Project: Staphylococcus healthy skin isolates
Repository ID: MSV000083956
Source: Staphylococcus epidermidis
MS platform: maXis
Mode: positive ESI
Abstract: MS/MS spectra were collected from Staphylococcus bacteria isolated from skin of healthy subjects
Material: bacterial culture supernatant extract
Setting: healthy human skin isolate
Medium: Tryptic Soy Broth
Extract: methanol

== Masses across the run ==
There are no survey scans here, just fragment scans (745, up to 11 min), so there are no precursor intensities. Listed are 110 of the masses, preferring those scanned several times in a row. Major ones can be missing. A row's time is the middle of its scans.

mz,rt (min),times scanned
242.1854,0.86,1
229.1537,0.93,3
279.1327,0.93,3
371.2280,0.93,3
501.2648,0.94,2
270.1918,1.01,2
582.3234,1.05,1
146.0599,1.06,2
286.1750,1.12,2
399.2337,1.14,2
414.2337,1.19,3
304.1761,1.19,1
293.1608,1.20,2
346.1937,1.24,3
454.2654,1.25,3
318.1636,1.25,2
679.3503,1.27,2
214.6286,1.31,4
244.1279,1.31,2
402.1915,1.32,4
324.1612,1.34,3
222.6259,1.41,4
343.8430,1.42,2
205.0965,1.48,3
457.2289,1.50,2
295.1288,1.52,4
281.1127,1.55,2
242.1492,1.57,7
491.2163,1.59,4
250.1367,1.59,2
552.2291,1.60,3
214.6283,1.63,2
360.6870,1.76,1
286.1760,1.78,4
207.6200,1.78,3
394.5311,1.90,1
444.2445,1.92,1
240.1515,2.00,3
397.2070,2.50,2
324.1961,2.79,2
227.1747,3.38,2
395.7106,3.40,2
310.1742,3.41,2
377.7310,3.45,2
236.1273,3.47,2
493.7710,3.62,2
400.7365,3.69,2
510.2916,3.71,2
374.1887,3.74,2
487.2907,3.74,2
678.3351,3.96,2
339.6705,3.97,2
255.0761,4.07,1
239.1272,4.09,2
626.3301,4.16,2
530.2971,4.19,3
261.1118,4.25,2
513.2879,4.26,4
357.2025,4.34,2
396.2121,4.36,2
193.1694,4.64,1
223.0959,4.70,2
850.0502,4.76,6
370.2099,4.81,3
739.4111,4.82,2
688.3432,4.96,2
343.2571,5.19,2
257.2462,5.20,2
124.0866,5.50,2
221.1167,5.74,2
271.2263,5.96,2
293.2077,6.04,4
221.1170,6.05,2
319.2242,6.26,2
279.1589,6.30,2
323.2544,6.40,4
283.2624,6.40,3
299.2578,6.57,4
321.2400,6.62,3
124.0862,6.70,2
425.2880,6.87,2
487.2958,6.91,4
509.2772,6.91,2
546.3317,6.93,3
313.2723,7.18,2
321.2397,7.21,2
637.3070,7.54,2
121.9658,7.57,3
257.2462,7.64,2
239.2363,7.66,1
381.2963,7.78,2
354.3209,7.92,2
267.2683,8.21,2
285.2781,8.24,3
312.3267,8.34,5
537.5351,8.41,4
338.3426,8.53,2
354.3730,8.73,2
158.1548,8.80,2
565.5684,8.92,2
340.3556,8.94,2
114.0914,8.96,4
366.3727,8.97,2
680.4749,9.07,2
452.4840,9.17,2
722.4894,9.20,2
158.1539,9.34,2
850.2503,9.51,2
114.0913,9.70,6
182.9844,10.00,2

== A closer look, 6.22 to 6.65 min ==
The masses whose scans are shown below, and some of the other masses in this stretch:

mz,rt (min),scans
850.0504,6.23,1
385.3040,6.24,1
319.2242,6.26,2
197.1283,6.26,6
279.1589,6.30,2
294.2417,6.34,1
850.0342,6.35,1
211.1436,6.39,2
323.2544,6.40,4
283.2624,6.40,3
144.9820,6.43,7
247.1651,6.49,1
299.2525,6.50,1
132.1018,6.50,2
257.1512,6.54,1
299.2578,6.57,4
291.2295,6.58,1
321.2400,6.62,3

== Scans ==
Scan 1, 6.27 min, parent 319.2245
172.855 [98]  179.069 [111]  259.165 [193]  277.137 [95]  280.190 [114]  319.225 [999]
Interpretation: Ion formula C18H32NaO3+; adduct and structure open. This ion alone may not settle the call.

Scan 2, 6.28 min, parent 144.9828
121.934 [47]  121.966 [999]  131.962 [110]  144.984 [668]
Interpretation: Best ion formula, uncertain: C5H2N2NaS+. A better scan would help confirm this. Some main peaks are unassigned, so the spectrum may be mixed.

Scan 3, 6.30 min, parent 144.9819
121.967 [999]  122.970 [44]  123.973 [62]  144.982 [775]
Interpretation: Best ion formula, uncertain: C5H2N2NaS+. A better scan would help confirm this. Some main peaks are unassigned, so the spectrum may be mixed.

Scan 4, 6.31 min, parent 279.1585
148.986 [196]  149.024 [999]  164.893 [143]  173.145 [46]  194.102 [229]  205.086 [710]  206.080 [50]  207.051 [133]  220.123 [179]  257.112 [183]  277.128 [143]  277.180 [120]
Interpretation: Tentatively Dibutyl phthalate, CCCCOC(=O)c1ccccc1C(=O)OCCCC or a related isomer (C16H22O4, [M+H]+). Likely class: Benzene and substituted derivatives.
Peak assignments:
149.024 C8H5O3+
205.086 C12H13O3+ (C4H10O lost)
Ranked candidates for C16H22O4 [M+H]+:
0.39 Dibutyl phthalate, CCCCOC(=O)c1ccccc1C(=O)OCCCC
0.11 Butyl isobutyl phthalate, CCCCOC(=O)c1ccccc1C(=O)OCC(C)C
0.04 Diisobutyl phthalate, CC(C)COC(=O)c1ccccc1C(=O)OCC(C)C
0.46 other

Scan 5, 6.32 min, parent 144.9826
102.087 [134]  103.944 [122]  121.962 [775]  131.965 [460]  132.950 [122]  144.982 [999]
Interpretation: Probably not a sample metabolite as such: chromium adduct ion, CrC2H7NO3+.

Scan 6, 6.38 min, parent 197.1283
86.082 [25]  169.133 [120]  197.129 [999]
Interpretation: Likely formula C10H16N2O2 ([M+H]+, ion C10H17N2O2+). A better scan would help confirm this.
Peak assignments:
169.133 C9H17N2O+ (CO lost)
197.129 C10H17N2O2+ precursor

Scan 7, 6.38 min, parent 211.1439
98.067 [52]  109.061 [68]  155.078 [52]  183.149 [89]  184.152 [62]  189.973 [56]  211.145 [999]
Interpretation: Likely formula C11H18N2O2 ([M+H]+, ion C11H19N2O2+).

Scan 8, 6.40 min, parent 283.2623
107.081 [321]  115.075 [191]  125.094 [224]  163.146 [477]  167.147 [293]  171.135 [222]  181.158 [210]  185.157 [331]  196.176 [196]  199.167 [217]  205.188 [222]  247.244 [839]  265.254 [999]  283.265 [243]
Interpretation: Ion formula C18H35O2+; adduct and structure open. Some main peaks are unassigned, so the spectrum may be mixed.

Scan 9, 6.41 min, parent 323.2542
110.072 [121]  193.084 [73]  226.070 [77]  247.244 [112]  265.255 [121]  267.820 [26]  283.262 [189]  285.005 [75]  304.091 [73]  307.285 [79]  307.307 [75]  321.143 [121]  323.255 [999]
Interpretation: Best ion formula, uncertain: C20H35O3+. A better scan would help confirm this.

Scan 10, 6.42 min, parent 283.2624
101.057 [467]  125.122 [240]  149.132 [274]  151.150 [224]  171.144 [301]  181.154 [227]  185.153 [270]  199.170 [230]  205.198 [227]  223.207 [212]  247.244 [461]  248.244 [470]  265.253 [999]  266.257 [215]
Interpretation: Ion formula C18H35O2+; adduct and structure open. Some main peaks are unassigned, so the spectrum may be mixed.

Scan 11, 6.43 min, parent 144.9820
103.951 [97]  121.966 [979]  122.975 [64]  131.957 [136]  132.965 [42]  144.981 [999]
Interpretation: Best ion formula, uncertain: C5H2N2NaS+. A better scan would help confirm this. Some main peaks are unassigned, so the spectrum may be mixed.

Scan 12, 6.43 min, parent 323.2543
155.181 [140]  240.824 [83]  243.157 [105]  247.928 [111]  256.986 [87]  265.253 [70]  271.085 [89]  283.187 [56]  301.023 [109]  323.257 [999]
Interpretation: Best ion formula, uncertain: C20H35O3+. A better scan would help confirm this.

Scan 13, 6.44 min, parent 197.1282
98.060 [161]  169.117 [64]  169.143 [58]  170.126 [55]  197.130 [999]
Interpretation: Best ion formula, uncertain: C10H17N2O2+.

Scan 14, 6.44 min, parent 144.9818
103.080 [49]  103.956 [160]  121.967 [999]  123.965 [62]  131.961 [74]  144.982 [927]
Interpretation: Reads as inorganic or metal-containing ion.

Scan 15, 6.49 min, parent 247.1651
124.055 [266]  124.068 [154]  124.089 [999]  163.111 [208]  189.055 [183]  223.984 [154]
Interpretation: Best ion formula, uncertain: C12H19N6+. A better scan would help confirm this. Some main peaks are unassigned, so the spectrum may be mixed.

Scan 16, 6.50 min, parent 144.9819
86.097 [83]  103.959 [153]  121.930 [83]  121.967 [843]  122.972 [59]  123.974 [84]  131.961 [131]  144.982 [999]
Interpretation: Best ion formula, uncertain: C5H2N2NaS+. A better scan would help confirm this.

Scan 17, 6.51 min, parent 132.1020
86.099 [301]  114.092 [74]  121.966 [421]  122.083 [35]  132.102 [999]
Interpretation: Likely formula C6H13NO2 ([M+H]+, ion C6H14NO2+).

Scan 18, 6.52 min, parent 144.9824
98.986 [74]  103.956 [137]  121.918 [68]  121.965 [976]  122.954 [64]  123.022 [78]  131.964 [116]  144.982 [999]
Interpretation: Best ion formula, uncertain: C5H2N2NaS+. A better scan would help confirm this. Some main peaks are unassigned, so the spectrum may be mixed.

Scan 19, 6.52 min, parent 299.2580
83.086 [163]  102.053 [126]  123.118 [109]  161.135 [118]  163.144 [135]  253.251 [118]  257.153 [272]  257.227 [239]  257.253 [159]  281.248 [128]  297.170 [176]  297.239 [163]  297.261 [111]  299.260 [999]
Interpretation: Best ion formula, uncertain: C18H35O3+.

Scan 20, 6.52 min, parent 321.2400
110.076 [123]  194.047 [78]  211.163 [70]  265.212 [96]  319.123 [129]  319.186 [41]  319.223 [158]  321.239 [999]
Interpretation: Best ion formula, uncertain: C18H34NaO3+. This ion alone may not settle the call.

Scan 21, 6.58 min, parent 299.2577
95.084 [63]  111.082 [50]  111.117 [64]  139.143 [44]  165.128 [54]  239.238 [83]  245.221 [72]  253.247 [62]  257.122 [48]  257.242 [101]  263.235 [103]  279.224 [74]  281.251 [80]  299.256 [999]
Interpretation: Ion formula C18H35O3+; adduct and structure open.

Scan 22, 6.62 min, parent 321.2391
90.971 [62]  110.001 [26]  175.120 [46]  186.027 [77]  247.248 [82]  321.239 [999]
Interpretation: Ion formula C18H34NaO3+; adduct and structure open. This ion alone may not settle the call.

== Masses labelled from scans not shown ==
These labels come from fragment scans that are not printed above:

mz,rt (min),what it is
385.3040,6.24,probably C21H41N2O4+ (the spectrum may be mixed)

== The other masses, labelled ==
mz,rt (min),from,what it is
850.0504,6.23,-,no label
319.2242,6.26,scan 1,probably C18H32NaO3+
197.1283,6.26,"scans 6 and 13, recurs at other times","probably C10H16N2O2 [M+H]+ (perhaps background, or a peak's tail)"
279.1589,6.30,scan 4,"tentatively Dibutyl phthalate or an isomer, C16H22O4 [M+H]+, usually a lab contaminant"
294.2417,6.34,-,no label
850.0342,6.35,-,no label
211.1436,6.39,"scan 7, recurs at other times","probably C11H18N2O2 [M+H]+ (perhaps background, or a peak's tail)"
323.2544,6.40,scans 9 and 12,tentatively C20H35O3+
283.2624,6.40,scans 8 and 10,probably C18H35O2+ (the spectrum may be mixed)
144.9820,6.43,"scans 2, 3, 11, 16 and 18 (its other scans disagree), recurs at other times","tentatively C5H2N2NaS+ (the spectrum may be mixed) (perhaps background, or a peak's tail)"
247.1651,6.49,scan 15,tentatively C12H19N6+ (the spectrum may be mixed)
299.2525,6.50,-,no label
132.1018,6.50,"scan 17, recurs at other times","probably C6H13NO2 [M+H]+ (perhaps background, or a peak's tail)"
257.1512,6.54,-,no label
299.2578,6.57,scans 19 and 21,tentatively C18H35O3+
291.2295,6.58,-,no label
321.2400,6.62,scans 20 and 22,tentatively C18H34NaO3+